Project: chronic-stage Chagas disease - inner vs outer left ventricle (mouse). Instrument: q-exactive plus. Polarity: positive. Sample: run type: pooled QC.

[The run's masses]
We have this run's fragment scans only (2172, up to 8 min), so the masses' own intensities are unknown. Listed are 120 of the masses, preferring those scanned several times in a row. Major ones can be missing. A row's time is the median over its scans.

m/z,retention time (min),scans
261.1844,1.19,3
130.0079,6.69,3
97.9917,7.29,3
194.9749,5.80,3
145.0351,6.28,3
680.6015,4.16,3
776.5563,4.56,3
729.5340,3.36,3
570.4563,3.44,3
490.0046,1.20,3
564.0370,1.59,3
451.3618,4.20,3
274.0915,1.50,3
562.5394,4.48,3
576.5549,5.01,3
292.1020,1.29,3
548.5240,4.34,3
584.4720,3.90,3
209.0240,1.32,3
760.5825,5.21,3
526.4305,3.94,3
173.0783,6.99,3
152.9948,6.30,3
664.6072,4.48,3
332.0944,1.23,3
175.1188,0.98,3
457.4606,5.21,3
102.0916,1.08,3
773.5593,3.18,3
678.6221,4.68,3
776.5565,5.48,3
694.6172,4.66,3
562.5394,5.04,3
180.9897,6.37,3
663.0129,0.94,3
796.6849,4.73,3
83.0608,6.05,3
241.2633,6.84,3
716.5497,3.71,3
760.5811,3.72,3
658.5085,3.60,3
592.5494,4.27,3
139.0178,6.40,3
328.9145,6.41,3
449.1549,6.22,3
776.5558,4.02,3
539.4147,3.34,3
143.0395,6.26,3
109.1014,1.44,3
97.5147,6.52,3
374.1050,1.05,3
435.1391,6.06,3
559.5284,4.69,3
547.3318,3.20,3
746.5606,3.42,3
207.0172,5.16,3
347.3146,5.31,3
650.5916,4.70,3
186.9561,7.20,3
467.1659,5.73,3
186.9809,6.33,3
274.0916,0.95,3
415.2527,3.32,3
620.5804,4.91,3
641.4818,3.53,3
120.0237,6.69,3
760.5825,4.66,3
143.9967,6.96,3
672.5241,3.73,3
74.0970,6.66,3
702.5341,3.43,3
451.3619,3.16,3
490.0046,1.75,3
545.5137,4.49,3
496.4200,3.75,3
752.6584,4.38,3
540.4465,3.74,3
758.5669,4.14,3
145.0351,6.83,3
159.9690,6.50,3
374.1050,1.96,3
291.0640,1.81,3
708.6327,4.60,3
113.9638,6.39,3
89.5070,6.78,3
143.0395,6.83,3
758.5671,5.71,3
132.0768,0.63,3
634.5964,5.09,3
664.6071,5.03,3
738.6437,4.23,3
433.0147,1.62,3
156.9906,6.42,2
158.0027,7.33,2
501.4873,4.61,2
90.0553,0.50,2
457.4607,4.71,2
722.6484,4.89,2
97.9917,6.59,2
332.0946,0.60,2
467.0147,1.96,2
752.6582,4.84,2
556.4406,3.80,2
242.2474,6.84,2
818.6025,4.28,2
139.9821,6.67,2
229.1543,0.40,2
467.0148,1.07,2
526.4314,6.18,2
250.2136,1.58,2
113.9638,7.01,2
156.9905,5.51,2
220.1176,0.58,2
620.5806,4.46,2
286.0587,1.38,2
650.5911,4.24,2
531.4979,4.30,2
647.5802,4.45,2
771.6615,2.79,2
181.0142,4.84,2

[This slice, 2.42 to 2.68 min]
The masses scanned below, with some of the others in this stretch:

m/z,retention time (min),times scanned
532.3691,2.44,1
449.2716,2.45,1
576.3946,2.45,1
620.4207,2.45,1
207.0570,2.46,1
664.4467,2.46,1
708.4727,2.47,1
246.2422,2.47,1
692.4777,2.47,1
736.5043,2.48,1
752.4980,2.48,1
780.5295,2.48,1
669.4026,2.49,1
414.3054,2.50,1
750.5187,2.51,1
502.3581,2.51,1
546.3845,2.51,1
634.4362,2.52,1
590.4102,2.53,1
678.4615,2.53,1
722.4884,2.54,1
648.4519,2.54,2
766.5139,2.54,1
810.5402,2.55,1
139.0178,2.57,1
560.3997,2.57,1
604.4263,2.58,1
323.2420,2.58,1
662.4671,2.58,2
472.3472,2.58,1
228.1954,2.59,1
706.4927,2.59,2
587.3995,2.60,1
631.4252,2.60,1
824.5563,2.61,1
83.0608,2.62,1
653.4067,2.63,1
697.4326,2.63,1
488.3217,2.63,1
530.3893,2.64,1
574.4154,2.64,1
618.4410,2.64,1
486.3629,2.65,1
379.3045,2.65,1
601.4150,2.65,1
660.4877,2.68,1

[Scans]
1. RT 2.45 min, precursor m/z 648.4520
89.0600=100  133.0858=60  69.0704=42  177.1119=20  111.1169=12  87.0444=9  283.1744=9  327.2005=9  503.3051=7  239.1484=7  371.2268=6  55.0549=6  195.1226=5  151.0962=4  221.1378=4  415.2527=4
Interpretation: C30H66NO13+; most likely C30H62O13 as [M+NH4]+. No structure assigned. (p = 0.81). Likely class: Organooxygen compounds.
Peaks:
- m/z 55.0549 C4H7+
- m/z 69.0704 C5H9+
- m/z 87.0444 C4H7O2+
- m/z 89.0600 C4H9O2+
- m/z 111.1169 C8H15+
- m/z 151.0962 C6H15O4+
- m/z 177.1119 C8H17O4+
- m/z 195.1226 C8H19O5+
- m/z 221.1378 C10H21O5+
- m/z 239.1484 C10H23O6+
- m/z 283.1744 C12H27O7+
- m/z 327.2005 C14H31O8+
- m/z 371.2268 C16H35O9+
- m/z 415.2527 C18H39O10+
- m/z 503.3051 C22H47O12+
Ranked candidates for C30H62O13 [M+NH4]+:
- CCCCCCC(O)COCCOCCOCCOCCOCCOCCOCCOCCOCCOCCOCCO (in silico) 0.09
- OCCCCCCCCOCCOCCOCCOCCOCCOCCOCCOCCOCCOCCOCCO (in silico) 0.04
- none of these 0.87

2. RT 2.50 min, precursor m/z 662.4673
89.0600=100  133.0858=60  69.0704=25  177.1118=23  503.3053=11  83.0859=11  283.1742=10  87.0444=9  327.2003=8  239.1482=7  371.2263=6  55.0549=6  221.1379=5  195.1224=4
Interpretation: C31H68NO13+; most likely C31H64O13 as [M+NH4]+. No structure assigned. (p = 0.78).
Peaks:
- m/z 55.0549 C4H7+
- m/z 69.0704 C5H9+
- m/z 83.0859 C6H11+
- m/z 87.0444 C4H7O2+
- m/z 89.0600 C4H9O2+
- m/z 177.1118 C8H17O4+
- m/z 195.1224 C8H19O5+
- m/z 221.1379 C10H21O5+
- m/z 239.1482 C10H23O6+
- m/z 283.1742 C12H27O7+
- m/z 327.2003 C14H31O8+
- m/z 371.2263 C16H35O9+
- m/z 503.3053 C22H47O12+
Ranked candidates for C31H64O13 [M+NH4]+:
- CCCCCCCC(O)COCCOCCOCCOCCOCCOCCOCCOCCOCCOCCOCCO (in silico) 0.06
- OCCCCCCCCCOCCOCCOCCOCCOCCOCCOCCOCCOCCOCCOCCO (in silico) 0.06
- none of these 0.88

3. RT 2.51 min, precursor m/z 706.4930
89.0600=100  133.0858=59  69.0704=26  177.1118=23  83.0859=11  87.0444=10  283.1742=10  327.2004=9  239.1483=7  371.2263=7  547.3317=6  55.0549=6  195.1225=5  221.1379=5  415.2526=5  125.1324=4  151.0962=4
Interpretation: C33H72NO14+; most likely C33H68O14 as [M+NH4]+. No structure assigned. (p = 0.86). Likely class: Organooxygen compounds. This scan alone may not settle the call.
Peaks:
- m/z 55.0549 C4H7+
- m/z 69.0704 C5H9+
- m/z 83.0859 C6H11+
- m/z 87.0444 C4H7O2+
- m/z 89.0600 C4H9O2+
- m/z 125.1324 C9H17+
- m/z 151.0962 C6H15O4+
- m/z 177.1118 C8H17O4+
- m/z 195.1225 C8H19O5+
- m/z 221.1379 C10H21O5+
- m/z 239.1483 C10H23O6+
- m/z 283.1742 C12H27O7+
- m/z 327.2004 C14H31O8+
- m/z 415.2526 C18H39O10+
- m/z 547.3317 C24H51O13+
Ranked candidates for C33H68O14 [M+NH4]+:
- CCCCCCCOCCOCCOCCOCCOCCOCCOCCOCCOCCOCCOCCOCCOCCO (in silico) 0.15
- none of these 0.85

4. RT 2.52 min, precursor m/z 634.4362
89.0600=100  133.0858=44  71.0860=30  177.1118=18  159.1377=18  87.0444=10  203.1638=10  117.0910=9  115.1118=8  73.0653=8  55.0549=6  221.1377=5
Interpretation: C29H64NO13+; most likely C29H60O13 as [M+NH4]+. No structure assigned. (p = 0.98). Likely class: Organooxygen compounds.
Peaks:
- m/z 55.0549 C4H7+
- m/z 71.0860 C5H11+
- m/z 73.0653 C4H9O+
- m/z 87.0444 C4H7O2+
- m/z 89.0600 C4H9O2+
- m/z 115.1118 C7H15O+
- m/z 117.0910 C6H13O2+
- m/z 159.1377 C9H19O2+
- m/z 177.1118 C8H17O4+
- m/z 203.1638 C11H23O3+
- m/z 221.1377 C10H21O5+
Ranked candidates for C29H60O13 [M+NH4]+:
- CCCCCOCCOCCOCCOCCOCCOCCOCCOCCOCCOCCOCCOCCO 0.19
- CCC(C)COCCOCCOCCOCCOCCOCCOCCOCCOCCOCCOCCOCCO 0.17
- none of these 0.64

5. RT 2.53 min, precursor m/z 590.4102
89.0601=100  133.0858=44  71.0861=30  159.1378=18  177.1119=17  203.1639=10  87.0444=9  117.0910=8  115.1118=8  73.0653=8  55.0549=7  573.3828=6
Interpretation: C27H60NO12+; most likely C27H56O12 as [M+NH4]+. No structure assigned. (p = 0.73). Likely class: Organooxygen compounds.
Peaks:
- m/z 55.0549 C4H7+
- m/z 71.0861 C5H11+
- m/z 73.0653 C4H9O+
- m/z 87.0444 C4H7O2+
- m/z 89.0601 C4H9O2+
- m/z 115.1118 C7H15O+
- m/z 117.0910 C6H13O2+
- m/z 159.1378 C9H19O2+
- m/z 177.1119 C8H17O4+
- m/z 203.1639 C11H23O3+
- m/z 573.3828 C27H57O12+ (NH3 lost)
Ranked candidates for C27H56O12 [M+NH4]+:
- CC(CO)OCC(C)OCC(C)OCC(C)OCC(C)OCCOCCOCCOCCOCCOCCO (in silico) 0.13
- CCC(C)COCCOCCOCCOCCOCCOCCOCCOCCOCCOCCOCCO 0.07
- CCCCCOCCOCCOCCOCCOCCOCCOCCOCCOCCOCCOCCO 0.03
- none of these 0.77

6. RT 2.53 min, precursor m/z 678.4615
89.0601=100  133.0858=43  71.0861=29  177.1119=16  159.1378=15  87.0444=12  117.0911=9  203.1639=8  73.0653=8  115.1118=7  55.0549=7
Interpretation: By mass alone: 117.0911 C6H13O2+, 115.1118 C7H15O+, 89.0601 C4H9O2+, 87.0444 C4H7O2+, 73.0653 C4H9O+, 71.0861 C5H11+, 55.0549 C4H7+. Formula candidates: C35H70NO7P2+, score 0.41.

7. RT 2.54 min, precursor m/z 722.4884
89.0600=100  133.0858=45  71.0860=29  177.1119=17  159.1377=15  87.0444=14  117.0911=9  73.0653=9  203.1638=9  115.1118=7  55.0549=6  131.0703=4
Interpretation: By mass alone: 117.0911 C6H13O2+, 115.1118 C7H15O+, 89.0600 C4H9O2+, 87.0444 C4H7O2+, 73.0653 C4H9O+, 71.0860 C5H11+, 55.0549 C4H7+.

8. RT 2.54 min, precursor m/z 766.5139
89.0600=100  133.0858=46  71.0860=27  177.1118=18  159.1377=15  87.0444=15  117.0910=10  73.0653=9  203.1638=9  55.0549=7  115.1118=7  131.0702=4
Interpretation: C35H76NO16+; most likely C35H72O16 as [M+NH4]+. No structure assigned. (p = 0.81). Likely class: Organooxygen compounds.
Peaks:
- m/z 55.0549 C4H7+
- m/z 71.0860 C5H11+
- m/z 73.0653 C4H9O+
- m/z 87.0444 C4H7O2+
- m/z 89.0600 C4H9O2+
- m/z 115.1118 C7H15O+
- m/z 117.0910 C6H13O2+
- m/z 131.0702 C6H11O3+
- m/z 159.1377 C9H19O2+
- m/z 177.1118 C8H17O4+
- m/z 203.1638 C11H23O3+

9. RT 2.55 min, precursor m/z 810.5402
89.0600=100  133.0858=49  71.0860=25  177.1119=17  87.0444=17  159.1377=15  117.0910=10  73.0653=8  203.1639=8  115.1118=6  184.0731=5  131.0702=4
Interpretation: By mass alone: 117.0910 C6H13O2+, 115.1118 C7H15O+, 89.0600 C4H9O2+, 87.0444 C4H7O2+, 73.0653 C4H9O+, 71.0860 C5H11+.

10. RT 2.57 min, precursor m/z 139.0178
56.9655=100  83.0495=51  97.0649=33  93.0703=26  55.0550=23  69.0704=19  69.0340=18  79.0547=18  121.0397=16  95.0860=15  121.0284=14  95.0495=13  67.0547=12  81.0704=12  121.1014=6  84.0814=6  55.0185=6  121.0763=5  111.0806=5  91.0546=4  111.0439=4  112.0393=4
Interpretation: By mass alone: 55.0550 C4H7+.

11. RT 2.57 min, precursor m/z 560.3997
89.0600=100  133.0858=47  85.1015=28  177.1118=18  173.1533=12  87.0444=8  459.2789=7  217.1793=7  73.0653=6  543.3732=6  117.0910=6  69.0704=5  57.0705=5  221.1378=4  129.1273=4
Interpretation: [M+NH4]+ of C26H54O11; best candidate, uncertain: CCCCCCOCCOCCOCCOCCOCCOCCOCCOCCOCCOCCO. (p = 0.52). Likely class: Organooxygen compounds.
Peaks:
- m/z 57.0705 C4H9+
- m/z 69.0704 C5H9+
- m/z 73.0653 C4H9O+
- m/z 85.1015 C6H13+
- m/z 87.0444 C4H7O2+
- m/z 89.0600 C4H9O2+
- m/z 117.0910 C6H13O2+
- m/z 129.1273 C8H17O+
- m/z 173.1533 C10H21O2+
- m/z 177.1118 C8H17O4+
- m/z 217.1793 C12H25O3+
- m/z 221.1378 C10H21O5+
- m/z 459.2789 C20H43O11+
- m/z 543.3732 C26H55O11+ (NH3 lost)
Ranked candidates for C26H54O11 [M+NH4]+:
- CCCCCCOCCOCCOCCOCCOCCOCCOCCOCCOCCOCCO 0.52
- CCC(C)CCOCCOCCOCCOCCOCCOCCOCCOCCOCCOCCO (in silico) 0.03
- none of these 0.45

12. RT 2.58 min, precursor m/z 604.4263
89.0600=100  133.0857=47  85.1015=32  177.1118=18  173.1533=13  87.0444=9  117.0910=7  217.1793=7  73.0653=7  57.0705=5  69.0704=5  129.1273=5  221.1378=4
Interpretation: C28H62NO12+; most likely C28H58O12 as [M+NH4]+. No structure assigned. (p = 0.99). Likely class: Organooxygen compounds.
Peaks:
- m/z 57.0705 C4H9+
- m/z 69.0704 C5H9+
- m/z 73.0653 C4H9O+
- m/z 85.1015 C6H13+
- m/z 87.0444 C4H7O2+
- m/z 89.0600 C4H9O2+
- m/z 117.0910 C6H13O2+
- m/z 129.1273 C8H17O+
- m/z 173.1533 C10H21O2+
- m/z 177.1118 C8H17O4+
- m/z 217.1793 C12H25O3+
- m/z 221.1378 C10H21O5+
Ranked candidates for C28H58O12 [M+NH4]+:
- CCCCCCOCCOCCOCCOCCOCCOCCOCCOCCOCCOCCOCCO 0.49
- CCC(C)CCOCCOCCOCCOCCOCCOCCOCCOCCOCCOCCOCCO (in silico) 0.04
- none of these 0.47

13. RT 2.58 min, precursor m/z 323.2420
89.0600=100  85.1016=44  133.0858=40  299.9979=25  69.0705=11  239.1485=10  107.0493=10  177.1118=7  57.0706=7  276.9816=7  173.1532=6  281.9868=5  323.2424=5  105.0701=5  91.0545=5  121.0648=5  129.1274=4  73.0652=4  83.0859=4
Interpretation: C16H35O6+; most likely C16H34O6 as [M+H]+. No structure assigned. (p = 0.95). Likely class: Organooxygen compounds.
Peaks:
- m/z 57.0706 C4H9+
- m/z 69.0705 C5H9+
- m/z 73.0652 C4H9O+
- m/z 83.0859 C6H11+
- m/z 85.1016 C6H13+
- m/z 89.0600 C4H9O2+
- m/z 91.0545 C7H7+
- m/z 105.0701 C8H9+
- m/z 107.0493 C7H7O+
- m/z 121.0648 C8H9O+
- m/z 129.1274 C8H17O+
- m/z 173.1532 C10H21O2+
- m/z 177.1118 C8H17O4+
- m/z 239.1485 C10H23O6+ (C6H12 lost)
- m/z 323.2424 C16H35O6+ precursor

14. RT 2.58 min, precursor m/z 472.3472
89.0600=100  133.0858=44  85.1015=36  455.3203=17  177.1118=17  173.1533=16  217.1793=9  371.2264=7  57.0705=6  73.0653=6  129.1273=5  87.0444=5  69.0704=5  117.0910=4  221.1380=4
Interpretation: [M+NH4]+ of C22H46O9; best candidate, uncertain: CCCCCCOCCOCCOCCOCCOCCOCCOCCOCCO. (p = 0.59). Likely class: Organooxygen compounds.
Peaks:
- m/z 57.0705 C4H9+
- m/z 69.0704 C5H9+
- m/z 73.0653 C4H9O+
- m/z 85.1015 C6H13+
- m/z 87.0444 C4H7O2+
- m/z 89.0600 C4H9O2+
- m/z 117.0910 C6H13O2+
- m/z 129.1273 C8H17O+
- m/z 173.1533 C10H21O2+
- m/z 177.1118 C8H17O4+
- m/z 217.1793 C12H25O3+
- m/z 221.1380 C10H21O5+
- m/z 371.2264 C16H35O9+
- m/z 455.3203 C22H47O9+ (NH3 lost)
Ranked candidates for C22H46O9 [M+NH4]+:
- CCCCCCOCCOCCOCCOCCOCCOCCOCCOCCO 0.59
- CCC(C)CCOCCOCCOCCOCCOCCOCCOCCOCCO 0.08
- none of these 0.33

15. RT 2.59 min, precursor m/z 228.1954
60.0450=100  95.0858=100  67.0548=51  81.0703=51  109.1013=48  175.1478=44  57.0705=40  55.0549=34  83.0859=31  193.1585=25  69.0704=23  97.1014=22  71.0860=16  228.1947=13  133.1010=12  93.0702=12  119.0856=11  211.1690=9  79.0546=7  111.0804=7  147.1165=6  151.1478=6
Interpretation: Composition C13H26NO2+; not identified further. (p = 0.96).
Peaks:
- m/z 55.0549 C4H7+
- m/z 57.0705 C4H9+
- m/z 60.0450 C2H6NO+
- m/z 67.0548 C5H7+
- m/z 69.0704 C5H9+
- m/z 71.0860 C5H11+
- m/z 79.0546 C6H7+
- m/z 81.0703 C6H9+
- m/z 83.0859 C6H11+
- m/z 93.0702 C7H9+
- m/z 95.0858 C7H11+
- m/z 97.1014 C7H13+
- m/z 109.1013 C8H13+
- m/z 111.0804 C7H11O+
- m/z 119.0856 C9H11+
- m/z 147.1165 C11H15+
- m/z 151.1478 C11H19+ (C2H7NO2 lost)
- m/z 175.1478 C13H19+ (2 H2O + NH3 lost)
- m/z 193.1585 C13H21O+ (H2O + NH3 lost)
- m/z 211.1690 C13H23O2+ (NH3 lost)
- m/z 228.1947 C13H26NO2+ precursor

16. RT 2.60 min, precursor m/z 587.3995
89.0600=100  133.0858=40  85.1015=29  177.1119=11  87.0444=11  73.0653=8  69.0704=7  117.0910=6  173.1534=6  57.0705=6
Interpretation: Elutes with scan 12, and the two masses fit one molecule, C28H58O12, as [M+NH4]+ there and [M+H]+ here. So this ion is probably C28H59O12+.
Peaks:
- m/z 57.0705 C4H9+
- m/z 69.0704 C5H9+
- m/z 73.0653 C4H9O+
- m/z 85.1015 C6H13+
- m/z 87.0444 C4H7O2+
- m/z 89.0600 C4H9O2+
- m/z 117.0910 C6H13O2+
- m/z 173.1534 C10H21O2+
- m/z 177.1119 C8H17O4+

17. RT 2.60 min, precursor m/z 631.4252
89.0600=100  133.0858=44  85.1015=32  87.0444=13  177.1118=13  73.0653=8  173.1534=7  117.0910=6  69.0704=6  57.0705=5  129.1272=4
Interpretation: Appears at about the same time as scan 1, and the two masses fit one molecule, C30H62O13, as [M+NH4]+ there and [M+H]+ here. [M+H]+ of C30H62O13; best candidate, uncertain: CCCCCCOCCOCCOCCOCCOCCOCCOCCOCCOCCOCCOCCOCCO. (p = 0.54). Likely class: Organooxygen compounds.
Peaks:
- m/z 57.0705 C4H9+
- m/z 69.0704 C5H9+
- m/z 73.0653 C4H9O+
- m/z 85.1015 C6H13+
- m/z 87.0444 C4H7O2+
- m/z 89.0600 C4H9O2+
- m/z 117.0910 C6H13O2+
- m/z 129.1272 C8H17O+
- m/z 173.1534 C10H21O2+
- m/z 177.1118 C8H17O4+
Ranked candidates for C30H62O13 [M+H]+:
- CCCCCCOCCOCCOCCOCCOCCOCCOCCOCCOCCOCCOCCOCCO 0.54
- none of these 0.46

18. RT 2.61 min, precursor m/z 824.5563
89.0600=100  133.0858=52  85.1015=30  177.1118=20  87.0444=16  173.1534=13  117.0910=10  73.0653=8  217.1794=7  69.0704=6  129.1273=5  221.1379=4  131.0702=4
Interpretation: By mass alone: 117.0910 C6H13O2+, 89.0600 C4H9O2+, 87.0444 C4H7O2+, 85.1015 C6H13+, 73.0653 C4H9O+, 69.0704 C5H9+.

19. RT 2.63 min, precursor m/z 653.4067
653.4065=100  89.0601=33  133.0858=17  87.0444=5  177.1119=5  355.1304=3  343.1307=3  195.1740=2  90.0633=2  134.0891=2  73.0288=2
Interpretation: Appears at about the same time as scan 17, and the two masses fit one molecule, C30H62O13, as [M+H]+ there and [M+Na]+ here. So this ion is probably C30H62NaO13+.
Peaks:
- m/z 73.0288 C3H5O2+
- m/z 87.0444 C4H7O2+
- m/z 89.0601 C4H9O2+
- m/z 177.1119 C8H17O4+
- m/z 195.1740 C13H23O+
- m/z 653.4065 C30H62NaO13+ precursor

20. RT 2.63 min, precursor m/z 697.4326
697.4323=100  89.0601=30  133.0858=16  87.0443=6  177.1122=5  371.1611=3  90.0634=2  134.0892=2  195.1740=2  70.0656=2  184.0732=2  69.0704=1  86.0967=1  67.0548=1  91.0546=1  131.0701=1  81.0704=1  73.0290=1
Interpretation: Tentative composition C32H66NaO14+. This ion alone may not settle the call. (p = 0.52).
Peaks:
- m/z 67.0548 C5H7+
- m/z 69.0704 C5H9+
- m/z 73.0290 C3H5O2+
- m/z 81.0704 C6H9+
- m/z 87.0443 C4H7O2+
- m/z 89.0601 C4H9O2+
- m/z 91.0546 C7H7+
- m/z 131.0701 C6H11O3+
- m/z 177.1122 C8H17O4+
- m/z 195.1740 C13H23O+
- m/z 697.4323 C32H66NaO14+ precursor

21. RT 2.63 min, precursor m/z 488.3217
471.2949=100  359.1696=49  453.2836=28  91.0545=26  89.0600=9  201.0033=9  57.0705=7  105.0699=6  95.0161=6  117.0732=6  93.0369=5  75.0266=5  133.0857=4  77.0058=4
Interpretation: Formula candidates: C25H46NO8+, score 0.81. If right, neutral C25H42O8, [M+NH4]+. Under C25H46NO8+: assigned product ions: 471.2949 C25H43O8+, 453.2836 C25H41O7+, 359.1696 C17H27O8+, 201.0033 C7H5O7+, 105.0699 C8H9+, 91.0545 C7H7+, 89.0600 C4H9O2+, 57.0705 C4H9+.

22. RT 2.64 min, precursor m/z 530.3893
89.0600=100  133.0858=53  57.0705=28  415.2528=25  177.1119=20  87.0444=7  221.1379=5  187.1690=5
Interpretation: [M+NH4]+ of C25H52O10; best candidate, uncertain: CCCCCCCOCCOCCOCCOCCOCCOCCOCCOCCOCCO. (p = 0.64). Likely class: Organooxygen compounds.
Peaks:
- m/z 57.0705 C4H9+
- m/z 87.0444 C4H7O2+
- m/z 89.0600 C4H9O2+
- m/z 177.1119 C8H17O4+
- m/z 187.1690 C11H23O2+
- m/z 221.1379 C10H21O5+
- m/z 415.2528 C18H39O10+
Ranked candidates for C25H52O10 [M+NH4]+:
- CCCCCCCOCCOCCOCCOCCOCCOCCOCCOCCOCCO 0.64
- none of these 0.36

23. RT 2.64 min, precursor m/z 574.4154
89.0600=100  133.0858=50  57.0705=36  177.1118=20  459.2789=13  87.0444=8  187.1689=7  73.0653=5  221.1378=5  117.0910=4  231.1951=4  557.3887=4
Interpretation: [M+NH4]+ of C27H56O11; best candidate, uncertain: CCCCCCCOCCOCCOCCOCCOCCOCCOCCOCCOCCOCCO. (p = 0.64). Likely class: Organooxygen compounds.
Peaks:
- m/z 57.0705 C4H9+
- m/z 73.0653 C4H9O+
- m/z 87.0444 C4H7O2+
- m/z 89.0600 C4H9O2+
- m/z 117.0910 C6H13O2+
- m/z 177.1118 C8H17O4+
- m/z 187.1689 C11H23O2+
- m/z 221.1378 C10H21O5+
- m/z 231.1951 C13H27O3+
- m/z 459.2789 C20H43O11+
- m/z 557.3887 C27H57O11+ (NH3 lost)
Ranked candidates for C27H56O11 [M+NH4]+:
- CCCCCCCOCCOCCOCCOCCOCCOCCOCCOCCOCCOCCO 0.64
- none of these 0.36

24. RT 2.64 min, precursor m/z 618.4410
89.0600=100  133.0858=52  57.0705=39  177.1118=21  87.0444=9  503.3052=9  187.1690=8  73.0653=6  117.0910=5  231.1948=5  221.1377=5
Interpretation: [M+NH4]+ of C29H60O12; best candidate, uncertain: CCCCCCCOCCOCCOCCOCCOCCOCCOCCOCCOCCOCCOCCO. (p = 0.64). Likely class: Organooxygen compounds.
Peaks:
- m/z 57.0705 C4H9+
- m/z 73.0653 C4H9O+
- m/z 87.0444 C4H7O2+
- m/z 89.0600 C4H9O2+
- m/z 117.0910 C6H13O2+
- m/z 177.1118 C8H17O4+
- m/z 187.1690 C11H23O2+
- m/z 221.1377 C10H21O5+
- m/z 231.1948 C13H27O3+
- m/z 503.3052 C22H47O12+
Ranked candidates for C29H60O12 [M+NH4]+:
- CCCCCCCOCCOCCOCCOCCOCCOCCOCCOCCOCCOCCOCCO 0.64
- none of these 0.36

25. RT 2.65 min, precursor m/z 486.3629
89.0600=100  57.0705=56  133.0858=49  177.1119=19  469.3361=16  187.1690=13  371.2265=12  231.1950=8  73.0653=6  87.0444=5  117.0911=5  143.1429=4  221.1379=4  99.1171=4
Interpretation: [M+NH4]+ of C23H48O9; best candidate, uncertain: CCCCCCCOCCOCCOCCOCCOCCOCCOCCOCCO. (p = 0.53). Likely class: Organooxygen compounds.
Peaks:
- m/z 57.0705 C4H9+
- m/z 73.0653 C4H9O+
- m/z 87.0444 C4H7O2+
- m/z 89.0600 C4H9O2+
- m/z 99.1171 C7H15+
- m/z 117.0911 C6H13O2+
- m/z 143.1429 C9H19O+
- m/z 177.1119 C8H17O4+
- m/z 187.1690 C11H23O2+
- m/z 221.1379 C10H21O5+
- m/z 231.1950 C13H27O3+
- m/z 371.2265 C16H35O9+
- m/z 469.3361 C23H49O9+ (NH3 lost)
Ranked candidates for C23H48O9 [M+NH4]+:
- CCCCCCCOCCOCCOCCOCCOCCOCCOCCOCCO 0.53
- CCC(C)CCCOCCOCCOCCOCCOCCOCCOCCOCCO 0.03
- none of these 0.44

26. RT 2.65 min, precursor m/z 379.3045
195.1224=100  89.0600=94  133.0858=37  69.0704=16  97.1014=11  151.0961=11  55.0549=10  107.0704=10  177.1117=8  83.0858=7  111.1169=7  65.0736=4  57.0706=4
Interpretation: C20H43O6+; most likely C20H42O6 as [M+H]+. No structure assigned. (p = 0.99).
Peaks:
- m/z 55.0549 C4H7+
- m/z 57.0706 C4H9+
- m/z 69.0704 C5H9+
- m/z 83.0858 C6H11+
- m/z 89.0600 C4H9O2+
- m/z 97.1014 C7H13+
- m/z 107.0704 C4H11O3+
- m/z 111.1169 C8H15+
- m/z 151.0961 C6H15O4+
- m/z 177.1117 C8H17O4+
- m/z 195.1224 C8H19O5+
Ranked candidates for C20H42O6 [M+H]+:
- OCCCCCCCCCCCCOCCOCCOCCOCCO 0.24
- none of these 0.76

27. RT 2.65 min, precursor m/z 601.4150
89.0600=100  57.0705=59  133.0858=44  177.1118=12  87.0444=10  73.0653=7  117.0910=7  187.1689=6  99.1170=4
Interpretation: Comes out with scan 24, and the two masses fit one molecule, C29H60O12, as [M+NH4]+ there and [M+H]+ here. [M+H]+ of C29H60O12; best candidate, uncertain: CCCCCCCOCCOCCOCCOCCOCCOCCOCCOCCOCCOCCOCCO. (p = 0.54). Likely class: Organooxygen compounds.
Peaks:
- m/z 57.0705 C4H9+
- m/z 73.0653 C4H9O+
- m/z 87.0444 C4H7O2+
- m/z 89.0600 C4H9O2+
- m/z 99.1170 C7H15+
- m/z 117.0910 C6H13O2+
- m/z 177.1118 C8H17O4+
- m/z 187.1689 C11H23O2+
Ranked candidates for C29H60O12 [M+H]+:
- CCCCCCCOCCOCCOCCOCCOCCOCCOCCOCCOCCOCCOCCO 0.54
- none of these 0.46

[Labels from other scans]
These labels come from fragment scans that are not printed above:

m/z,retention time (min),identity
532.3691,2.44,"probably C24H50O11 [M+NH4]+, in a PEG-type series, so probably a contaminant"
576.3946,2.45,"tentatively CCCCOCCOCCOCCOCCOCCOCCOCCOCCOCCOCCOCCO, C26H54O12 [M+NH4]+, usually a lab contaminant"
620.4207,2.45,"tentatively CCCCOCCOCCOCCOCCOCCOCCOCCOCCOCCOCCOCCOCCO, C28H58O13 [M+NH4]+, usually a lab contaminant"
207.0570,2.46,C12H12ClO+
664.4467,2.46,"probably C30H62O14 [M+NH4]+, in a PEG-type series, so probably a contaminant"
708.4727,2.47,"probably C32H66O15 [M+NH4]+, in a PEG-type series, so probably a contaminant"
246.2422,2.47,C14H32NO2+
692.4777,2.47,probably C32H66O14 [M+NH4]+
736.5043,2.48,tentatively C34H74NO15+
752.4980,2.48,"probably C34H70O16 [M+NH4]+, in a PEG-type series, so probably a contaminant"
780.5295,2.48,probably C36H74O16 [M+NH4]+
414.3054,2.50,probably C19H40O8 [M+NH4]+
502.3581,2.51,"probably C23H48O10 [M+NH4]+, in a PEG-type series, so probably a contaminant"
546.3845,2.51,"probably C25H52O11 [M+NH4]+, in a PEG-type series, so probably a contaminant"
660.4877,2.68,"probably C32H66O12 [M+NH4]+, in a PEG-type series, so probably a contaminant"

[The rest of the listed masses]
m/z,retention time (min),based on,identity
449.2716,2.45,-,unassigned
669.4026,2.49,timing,"probably [M+Na]+ of the molecule that gives 664.4467 (C30H62O14), in a PEG-type series, so probably a contaminant"
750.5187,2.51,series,"probably an ethoxylated polymer, one of a series 44.026 Da apart in neutral mass"
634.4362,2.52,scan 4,"probably C29H60O13 [M+NH4]+, in a PEG-type series, so probably a contaminant"
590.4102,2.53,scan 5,"probably C27H56O12 [M+NH4]+, in a PEG-type series, so probably a contaminant"
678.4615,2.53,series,"probably an ethoxylated polymer, one of a series 44.026 Da apart in neutral mass"
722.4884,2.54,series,"probably an ethoxylated polymer, one of a series 44.026 Da apart in neutral mass"
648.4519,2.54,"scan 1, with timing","probably [M+NH4]+ of the molecule that gives 631.4252 (tentatively CCCCCCOCCOCCOCCOCCOCCOCCOCCOCCOCCOCCOCCOCCO), usually a lab contaminant"
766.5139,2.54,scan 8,"probably C35H72O16 [M+NH4]+, in a PEG-type series, so probably a contaminant"
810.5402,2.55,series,"probably an ethoxylated polymer, one of a series 44.026 Da apart in neutral mass"
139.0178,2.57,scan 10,unassigned
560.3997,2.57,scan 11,"tentatively CCCCCCOCCOCCOCCOCCOCCOCCOCCOCCOCCOCCO, C26H54O11 [M+NH4]+, usually a lab contaminant"
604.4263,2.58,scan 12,probably C28H58O12 [M+NH4]+
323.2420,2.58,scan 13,probably C16H34O6 [M+H]+
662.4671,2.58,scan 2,"probably C31H64O13 [M+NH4]+, in a PEG-type series, so probably a contaminant"
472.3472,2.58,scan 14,"tentatively CCCCCCOCCOCCOCCOCCOCCOCCOCCOCCO, C22H46O9 [M+NH4]+, usually a lab contaminant"
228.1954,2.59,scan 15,C13H26NO2+
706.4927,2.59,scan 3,"probably C33H68O14 [M+NH4]+, in a PEG-type series, so probably a contaminant"
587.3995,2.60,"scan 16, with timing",probably [M+H]+ of the molecule that gives 604.4263 (C28H58O12)
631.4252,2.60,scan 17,"tentatively CCCCCCOCCOCCOCCOCCOCCOCCOCCOCCOCCOCCOCCOCCO, C30H62O13 [M+H]+, usually a lab contaminant"
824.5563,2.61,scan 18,unassigned
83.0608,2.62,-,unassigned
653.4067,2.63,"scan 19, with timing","probably [M+Na]+ of the molecule that gives 631.4252 (tentatively CCCCCCOCCOCCOCCOCCOCCOCCOCCOCCOCCOCCOCCOCCO), usually a lab contaminant"
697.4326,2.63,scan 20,tentatively C32H66NaO14+
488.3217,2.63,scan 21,unassigned
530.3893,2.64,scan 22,"tentatively CCCCCCCOCCOCCOCCOCCOCCOCCOCCOCCOCCO, C25H52O10 [M+NH4]+, usually a lab contaminant"
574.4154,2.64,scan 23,"tentatively CCCCCCCOCCOCCOCCOCCOCCOCCOCCOCCOCCOCCO, C27H56O11 [M+NH4]+, usually a lab contaminant"
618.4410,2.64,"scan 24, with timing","probably [M+NH4]+ of the molecule that gives 601.4150 (tentatively CCCCCCCOCCOCCOCCOCCOCCOCCOCCOCCOCCOCCOCCO), usually a lab contaminant"
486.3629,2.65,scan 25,"tentatively CCCCCCCOCCOCCOCCOCCOCCOCCOCCOCCO, C23H48O9 [M+NH4]+, usually a lab contaminant"
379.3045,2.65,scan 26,"probably C20H42O6 [M+H]+, in a PEG-type series, so probably a contaminant"
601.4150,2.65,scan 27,"tentatively CCCCCCCOCCOCCOCCOCCOCCOCCOCCOCCOCCOCCOCCO, C29H60O12 [M+H]+, usually a lab contaminant"

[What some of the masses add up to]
- At 2.46 min, 2 masses probably come from one molecule, C30H62O14, in a PEG-type series, so probably a contaminant: 664.4467 [M+NH4]+ and 669.4026 [M+Na]+.
- At 2.58 min, 2 masses probably come from one molecule, C28H58O12: 604.4263 [M+NH4]+ and 587.3995 [M+H]+.
- At 2.60 min, 3 masses probably come from one molecule, tentatively CCCCCCOCCOCCOCCOCCOCCOCCOCCOCCOCCOCCOCCOCCO (C30H62O13), usually a lab contaminant: 631.4252 [M+H]+, 653.4067 [M+Na]+ and 648.4519 [M+NH4]+.
- At 2.65 min, 2 masses probably come from one molecule, tentatively CCCCCCCOCCOCCOCCOCCOCCOCCOCCOCCOCCOCCOCCO (C29H60O12), usually a lab contaminant: 601.4150 [M+H]+ and 618.4410 [M+NH4]+.